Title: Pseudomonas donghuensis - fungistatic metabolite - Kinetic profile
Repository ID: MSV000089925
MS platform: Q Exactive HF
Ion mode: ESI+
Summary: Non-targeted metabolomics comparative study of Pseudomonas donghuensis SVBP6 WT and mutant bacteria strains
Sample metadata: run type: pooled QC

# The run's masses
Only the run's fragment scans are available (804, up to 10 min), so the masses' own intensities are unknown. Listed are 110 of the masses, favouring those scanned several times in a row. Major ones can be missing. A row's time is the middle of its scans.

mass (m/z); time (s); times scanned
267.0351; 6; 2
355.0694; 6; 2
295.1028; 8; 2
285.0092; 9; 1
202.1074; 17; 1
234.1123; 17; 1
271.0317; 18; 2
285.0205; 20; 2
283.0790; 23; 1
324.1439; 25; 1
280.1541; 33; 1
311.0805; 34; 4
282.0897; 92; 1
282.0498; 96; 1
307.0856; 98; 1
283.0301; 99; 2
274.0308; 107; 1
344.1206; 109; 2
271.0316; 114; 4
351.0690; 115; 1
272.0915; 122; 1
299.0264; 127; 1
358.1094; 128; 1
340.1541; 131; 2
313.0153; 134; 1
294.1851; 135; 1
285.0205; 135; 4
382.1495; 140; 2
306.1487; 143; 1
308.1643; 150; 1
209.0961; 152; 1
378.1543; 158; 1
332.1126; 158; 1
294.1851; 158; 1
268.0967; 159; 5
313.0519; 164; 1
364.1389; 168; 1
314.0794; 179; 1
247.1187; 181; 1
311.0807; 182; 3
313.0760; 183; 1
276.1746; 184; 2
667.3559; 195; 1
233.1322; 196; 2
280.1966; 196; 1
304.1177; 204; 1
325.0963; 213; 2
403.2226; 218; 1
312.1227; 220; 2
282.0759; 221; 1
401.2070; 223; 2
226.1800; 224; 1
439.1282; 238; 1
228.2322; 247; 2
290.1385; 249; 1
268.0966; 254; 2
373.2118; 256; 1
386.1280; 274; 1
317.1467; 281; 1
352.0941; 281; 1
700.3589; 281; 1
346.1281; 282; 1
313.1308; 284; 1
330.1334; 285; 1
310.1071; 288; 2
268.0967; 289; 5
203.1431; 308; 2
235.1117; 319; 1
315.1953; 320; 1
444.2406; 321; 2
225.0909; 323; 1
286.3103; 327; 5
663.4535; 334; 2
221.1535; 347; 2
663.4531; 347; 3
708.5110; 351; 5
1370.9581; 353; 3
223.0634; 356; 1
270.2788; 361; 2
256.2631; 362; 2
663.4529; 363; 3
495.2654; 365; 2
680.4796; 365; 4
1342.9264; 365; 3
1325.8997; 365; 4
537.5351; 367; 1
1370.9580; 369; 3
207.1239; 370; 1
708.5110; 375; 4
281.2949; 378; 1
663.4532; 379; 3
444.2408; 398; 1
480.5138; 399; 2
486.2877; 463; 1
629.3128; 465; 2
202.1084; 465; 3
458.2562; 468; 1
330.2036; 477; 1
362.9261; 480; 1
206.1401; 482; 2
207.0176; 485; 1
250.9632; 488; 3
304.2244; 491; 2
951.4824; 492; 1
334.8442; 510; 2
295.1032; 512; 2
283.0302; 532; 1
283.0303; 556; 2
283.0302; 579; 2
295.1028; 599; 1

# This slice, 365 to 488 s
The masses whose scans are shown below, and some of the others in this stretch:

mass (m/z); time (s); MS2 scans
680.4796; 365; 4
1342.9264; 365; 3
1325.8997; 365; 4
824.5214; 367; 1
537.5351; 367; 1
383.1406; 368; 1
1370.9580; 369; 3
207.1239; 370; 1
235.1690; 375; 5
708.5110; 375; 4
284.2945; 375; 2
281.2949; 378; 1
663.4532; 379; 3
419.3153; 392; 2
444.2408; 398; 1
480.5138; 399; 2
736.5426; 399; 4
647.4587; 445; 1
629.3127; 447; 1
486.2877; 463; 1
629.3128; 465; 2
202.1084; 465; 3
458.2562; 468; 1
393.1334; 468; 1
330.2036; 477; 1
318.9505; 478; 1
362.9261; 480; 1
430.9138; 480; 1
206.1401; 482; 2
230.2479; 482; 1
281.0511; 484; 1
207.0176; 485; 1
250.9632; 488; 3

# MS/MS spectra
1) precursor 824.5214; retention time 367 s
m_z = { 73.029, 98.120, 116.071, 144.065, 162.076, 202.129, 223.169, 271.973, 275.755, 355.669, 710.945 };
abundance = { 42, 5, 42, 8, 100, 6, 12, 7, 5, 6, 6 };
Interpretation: Low-mass fragments fit 144.065 C6H10NO3+, 116.071 C5H10NO2+, 73.029 C3H5O2+.

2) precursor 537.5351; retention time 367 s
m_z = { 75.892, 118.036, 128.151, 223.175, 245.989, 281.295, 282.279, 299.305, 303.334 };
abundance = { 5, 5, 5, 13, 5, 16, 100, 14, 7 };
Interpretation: Likely N-[2-(hexadecanoylamino)ethyl]hexadecanamide, CCCCCCCCCCCCCCCC(=O)NCCNC(=O)CCCCCCCCCCCCCCC or a close isomer (C34H68N2O2, [M+H]+). Confidence 0.71. Likely class: Fatty Acyls.
Peak formulas, by exact mass:
- 281.295 C18H37N2+
- 282.279 C18H36NO+
- 299.305 C18H39N2O+

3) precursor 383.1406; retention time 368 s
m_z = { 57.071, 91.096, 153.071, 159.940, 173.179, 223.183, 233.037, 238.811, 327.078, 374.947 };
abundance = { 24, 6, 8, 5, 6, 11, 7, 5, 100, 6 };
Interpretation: [M+H]+ of C22H23O4P; a weak lead is (2-tert-butylphenyl) diphenyl phosphate, CC(C)(C)c1ccccc1OP(=O)(Oc1ccccc1)Oc1ccccc1 or something close to it. Confidence 0.51.
Peak formulas, by exact mass:
- 57.071 C4H9+
- 153.071 C12H9+
- 233.037 C12H10O3P+
- 327.078 C18H16O4P+
Candidates for C22H23O4P [M+H]+, with the chance of each:
- (2-tert-butylphenyl) diphenyl phosphate, CC(C)(C)c1ccccc1OP(=O)(Oc1ccccc1)Oc1ccccc1: 0.31
- (4-tert-butylphenyl) diphenyl phosphate, CC(C)(C)c1ccc(OP(=O)(Oc2ccccc2)Oc2ccccc2)cc1: 0.22
- other: 0.47

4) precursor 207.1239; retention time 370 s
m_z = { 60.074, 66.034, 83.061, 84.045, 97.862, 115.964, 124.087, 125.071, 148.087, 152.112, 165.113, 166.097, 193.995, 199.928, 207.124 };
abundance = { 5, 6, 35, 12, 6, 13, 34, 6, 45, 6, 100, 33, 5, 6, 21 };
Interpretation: The ion is C10H15N4O+. Confidence 0.95.
Peak formulas, by exact mass:
- 66.034 C4H4N+
- 83.061 C4H7N2+
- 84.045 C4H6NO+
- 124.087 C6H10N3+
- 125.071 C6H9N2O+
- 148.087 C8H10N3+
- 165.113 C8H13N4+
- 166.097 C8H12N3O+
- 207.124 C10H15N4O+ precursor

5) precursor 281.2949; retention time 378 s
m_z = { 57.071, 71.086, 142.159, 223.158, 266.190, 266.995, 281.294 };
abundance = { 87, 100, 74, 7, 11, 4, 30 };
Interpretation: Likely formula C18H36N2 ([M+H]+, ion C18H37N2+). Confidence 0.98. Likely class: Organonitrogen compounds.
Peak formulas, by exact mass:
- 57.071 C4H9+
- 71.086 C5H11+
- 142.159 C9H20N+
- 281.294 C18H37N2+ precursor

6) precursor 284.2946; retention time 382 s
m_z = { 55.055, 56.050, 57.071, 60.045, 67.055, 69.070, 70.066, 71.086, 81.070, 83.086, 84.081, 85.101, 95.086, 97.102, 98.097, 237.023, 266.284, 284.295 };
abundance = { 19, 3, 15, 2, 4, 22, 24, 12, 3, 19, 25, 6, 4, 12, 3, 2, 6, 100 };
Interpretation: Likely formula C18H37NO ([M+H]+, ion C18H38NO+). Confidence 0.90.
Peak formulas, by exact mass:
- 55.055 C4H7+
- 56.050 C3H6N+
- 57.071 C4H9+
- 60.045 C2H6NO+
- 67.055 C5H7+
- 69.070 C5H9+
- 70.066 C4H8N+
- 71.086 C5H11+
- 81.070 C6H9+
- 83.086 C6H11+
- 84.081 C5H10N+
- 85.101 C6H13+
- 95.086 C7H11+
- 97.102 C7H13+
- 98.097 C6H12N+
- 266.284 C18H36N+
- 284.295 C18H38NO+ precursor
Candidates for C18H37NO [M+H]+, with the chance of each:
- N-octadecylidenehydroxylamine, CCCCCCCCCCCCCCCCCC=NO: 0.18
- other: 0.82

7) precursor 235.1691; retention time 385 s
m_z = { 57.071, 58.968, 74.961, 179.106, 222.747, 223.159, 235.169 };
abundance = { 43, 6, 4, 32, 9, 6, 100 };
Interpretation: [M+H]+ of C15H22O2; a weak lead is 3,5-Ditert-butyl-4-hydroxybenzaldehyde, CC(C)(C)c1cc(C=O)cc(C(C)(C)C)c1O or something close to it. Confidence 0.50.
Peak formulas, by exact mass:
- 57.071 C4H9+
- 179.106 C11H15O2+
- 235.169 C15H23O2+ precursor
Candidates for C15H22O2 [M+H]+, with the chance of each:
- 3,5-Ditert-butyl-4-hydroxybenzaldehyde, CC(C)(C)c1cc(C=O)cc(C(C)(C)C)c1O: 0.35
- 3,5-Di-tert-butylsalicylaldehyde, CC(C)(C)c1cc(C=O)c(O)c(C(C)(C)C)c1: 0.13
- other: 0.52

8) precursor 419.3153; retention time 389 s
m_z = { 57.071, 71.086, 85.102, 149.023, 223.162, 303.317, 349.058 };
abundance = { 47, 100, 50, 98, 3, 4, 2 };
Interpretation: Likely formula C26H42O4 ([M+H]+, ion C26H43O4+). Confidence 0.98. Likely class: Benzene and substituted derivatives.
Peak formulas, by exact mass:
- 57.071 C4H9+
- 71.086 C5H11+
- 85.102 C6H13+
- 149.023 C8H5O3+

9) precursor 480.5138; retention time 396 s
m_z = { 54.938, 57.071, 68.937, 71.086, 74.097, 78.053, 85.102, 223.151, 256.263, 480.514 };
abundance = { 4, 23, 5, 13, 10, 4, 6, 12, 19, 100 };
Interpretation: The ion is C32H66NO+. Confidence 1.00.
Peak formulas, by exact mass:
- 57.071 C4H9+
- 71.086 C5H11+
- 74.097 C4H12N+
- 85.102 C6H13+
- 256.263 C16H34NO+
- 480.514 C32H66NO+ precursor

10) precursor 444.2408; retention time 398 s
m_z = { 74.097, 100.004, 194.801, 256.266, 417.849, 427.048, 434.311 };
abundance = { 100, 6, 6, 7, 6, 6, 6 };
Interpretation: Low-mass fragments fit 74.097 C4H12N+. Ranked ion formulas (unconfirmed): C22H38NO6S+, score 0.16.

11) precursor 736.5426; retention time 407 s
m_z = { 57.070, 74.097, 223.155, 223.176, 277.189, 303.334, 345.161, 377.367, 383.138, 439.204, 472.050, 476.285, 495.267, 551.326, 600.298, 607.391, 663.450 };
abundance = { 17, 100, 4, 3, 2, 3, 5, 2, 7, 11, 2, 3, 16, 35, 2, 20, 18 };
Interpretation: Low-mass fragments fit 74.097 C4H12N+, 57.070 C4H9+.

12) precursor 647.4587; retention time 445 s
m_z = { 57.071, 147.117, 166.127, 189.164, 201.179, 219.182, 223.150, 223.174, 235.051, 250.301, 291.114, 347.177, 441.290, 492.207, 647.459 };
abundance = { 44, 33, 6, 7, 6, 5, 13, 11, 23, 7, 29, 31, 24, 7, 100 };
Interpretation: Likely formula C42H63O3P ([M+H]+, ion C42H64O3P+). Confidence 0.92. Likely class: Benzene and substituted derivatives.
Peak formulas, by exact mass:
- 57.071 C4H9+
- 147.117 C11H15+
- 189.164 C14H21+
- 235.051 C12H12O3P+
- 291.114 C16H20O3P+
- 347.177 C20H28O3P+
- 647.459 C42H64O3P+ precursor

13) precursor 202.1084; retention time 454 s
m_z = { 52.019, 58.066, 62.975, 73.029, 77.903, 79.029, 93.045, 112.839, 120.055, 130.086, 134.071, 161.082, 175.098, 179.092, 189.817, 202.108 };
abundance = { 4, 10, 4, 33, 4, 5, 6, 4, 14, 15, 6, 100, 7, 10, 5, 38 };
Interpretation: The ion is C10H12N5+. A better scan would help confirm this. Confidence 0.97.
Peak formulas, by exact mass:
- 52.019 C3H2N+
- 58.066 C3H8N+
- 79.029 C4H3N2+
- 93.045 C5H5N2+
- 120.055 C6H6N3+
- 134.071 C7H8N3+
- 161.082 C8H9N4+
- 175.098 C9H11N4+
- 202.108 C10H12N5+ precursor

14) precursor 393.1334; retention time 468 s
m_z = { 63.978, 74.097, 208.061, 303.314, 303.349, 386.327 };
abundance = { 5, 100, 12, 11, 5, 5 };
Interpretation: Low-mass fragments fit 74.097 C4H12N+.

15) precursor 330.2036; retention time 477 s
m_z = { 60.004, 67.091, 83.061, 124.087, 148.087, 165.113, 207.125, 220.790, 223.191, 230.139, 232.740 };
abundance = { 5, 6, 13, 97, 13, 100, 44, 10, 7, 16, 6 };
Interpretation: Low-mass fragments fit 165.113 C8H13N4+, 124.087 C6H10N3+, 83.061 C4H7N2+. Ranked ion formulas (unconfirmed): C16H24N7O+, score 0.19.

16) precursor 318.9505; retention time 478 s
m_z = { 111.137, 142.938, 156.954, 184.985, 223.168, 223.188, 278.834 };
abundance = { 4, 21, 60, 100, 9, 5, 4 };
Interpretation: Reads as inorganic or metal-containing ion. Confidence 0.80.

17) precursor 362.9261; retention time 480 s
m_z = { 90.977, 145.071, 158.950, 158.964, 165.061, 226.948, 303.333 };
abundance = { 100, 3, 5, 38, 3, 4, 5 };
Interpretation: Reads as salt cluster ion. Confidence 0.94.

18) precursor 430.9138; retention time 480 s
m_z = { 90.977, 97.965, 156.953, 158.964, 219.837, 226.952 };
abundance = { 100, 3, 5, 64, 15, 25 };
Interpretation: Reads as salt cluster ion. Confidence 0.84.

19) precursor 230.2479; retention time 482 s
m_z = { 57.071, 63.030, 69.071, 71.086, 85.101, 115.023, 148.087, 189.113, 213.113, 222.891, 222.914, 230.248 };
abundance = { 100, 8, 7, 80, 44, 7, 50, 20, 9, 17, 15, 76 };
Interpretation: Ion formula probably C14H32NO+. This spectrum alone may not be enough to confirm it. Confidence 0.84.
Peak formulas, by exact mass:
- 57.071 C4H9+
- 69.071 C5H9+
- 71.086 C5H11+
- 85.101 C6H13+
- 230.248 C14H32NO+ precursor

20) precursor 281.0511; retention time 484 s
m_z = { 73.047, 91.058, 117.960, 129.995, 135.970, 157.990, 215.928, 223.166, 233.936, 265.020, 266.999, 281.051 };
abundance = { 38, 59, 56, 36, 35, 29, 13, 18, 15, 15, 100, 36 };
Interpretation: Reads as siloxane background ion. A better scan would help confirm this. Confidence 0.93.

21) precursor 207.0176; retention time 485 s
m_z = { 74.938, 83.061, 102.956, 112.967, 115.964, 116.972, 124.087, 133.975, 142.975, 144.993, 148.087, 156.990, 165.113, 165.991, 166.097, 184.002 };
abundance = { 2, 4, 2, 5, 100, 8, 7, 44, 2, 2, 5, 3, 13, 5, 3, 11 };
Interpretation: Unassigned.

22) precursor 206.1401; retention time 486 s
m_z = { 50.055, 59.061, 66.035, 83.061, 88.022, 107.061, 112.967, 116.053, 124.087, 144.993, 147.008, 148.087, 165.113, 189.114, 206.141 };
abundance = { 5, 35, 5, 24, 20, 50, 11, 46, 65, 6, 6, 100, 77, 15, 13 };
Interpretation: The ion is C10H16N5+. Confidence 1.00.
Peak formulas, by exact mass:
- 59.061 C2H7N2+
- 66.035 C4H4N+
- 83.061 C4H7N2+
- 107.061 C6H7N2+
- 124.087 C6H10N3+
- 148.087 C8H10N3+
- 165.113 C8H13N4+
- 189.114 C10H13N4+
- 206.141 C10H16N5+ precursor

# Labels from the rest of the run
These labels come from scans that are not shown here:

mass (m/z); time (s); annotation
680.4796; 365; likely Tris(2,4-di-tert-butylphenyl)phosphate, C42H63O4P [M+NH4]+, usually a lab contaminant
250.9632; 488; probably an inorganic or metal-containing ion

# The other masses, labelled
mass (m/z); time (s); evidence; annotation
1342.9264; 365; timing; probably [2M+NH4]+ of the molecule that gives 680.4796 (likely Tris(2,4-di-tert-butylphenyl)phosphate), usually a lab contaminant
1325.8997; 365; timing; probably [2M+H]+ of the molecule that gives 680.4796 (likely Tris(2,4-di-tert-butylphenyl)phosphate), usually a lab contaminant
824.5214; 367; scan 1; no label
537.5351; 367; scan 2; likely N-[2-(hexadecanoylamino)ethyl]hexadecanamide or an isomer, C34H68N2O2 [M+H]+, usually a lab contaminant
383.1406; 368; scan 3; tentatively (2-tert-butylphenyl) diphenyl phosphate or an isomer, C22H23O4P [M+H]+, usually a lab contaminant
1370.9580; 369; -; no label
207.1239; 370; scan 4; C10H15N4O+
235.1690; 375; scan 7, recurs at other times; tentatively 3,5-Ditert-butyl-4-hydroxybenzaldehyde or an isomer, C15H22O2 [M+H]+, usually a lab contaminant (perhaps background, or a peak's tail)
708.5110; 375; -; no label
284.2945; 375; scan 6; probably C18H37NO [M+H]+
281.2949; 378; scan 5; probably C18H36N2 [M+H]+
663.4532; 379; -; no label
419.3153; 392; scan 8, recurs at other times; probably C26H42O4 [M+H]+ (perhaps background, or a peak's tail)
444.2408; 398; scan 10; no label
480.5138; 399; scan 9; C32H66NO+
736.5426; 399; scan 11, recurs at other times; no label (perhaps background, or a peak's tail)
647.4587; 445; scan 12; probably C42H63O3P [M+H]+
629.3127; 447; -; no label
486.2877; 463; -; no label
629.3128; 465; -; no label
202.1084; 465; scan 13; probably C10H12N5+
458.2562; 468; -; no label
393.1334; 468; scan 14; no label
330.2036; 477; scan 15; no label
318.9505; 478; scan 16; probably an inorganic or metal-containing ion
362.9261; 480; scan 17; probably a salt cluster ion
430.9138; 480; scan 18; probably a salt cluster ion
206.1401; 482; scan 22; C10H16N5+
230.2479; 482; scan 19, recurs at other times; tentatively C14H32NO+ (perhaps background, or a peak's tail)
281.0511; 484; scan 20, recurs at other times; probably a siloxane background ion (perhaps background, or a peak's tail)
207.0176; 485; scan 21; no label

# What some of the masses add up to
- At 365 s, 3 masses probably come from one molecule, likely Tris(2,4-di-tert-butylphenyl)phosphate (C42H63O4P), usually a lab contaminant: 680.4796 [M+NH4]+, 1325.8997 [2M+H]+ and 1342.9264 [2M+NH4]+.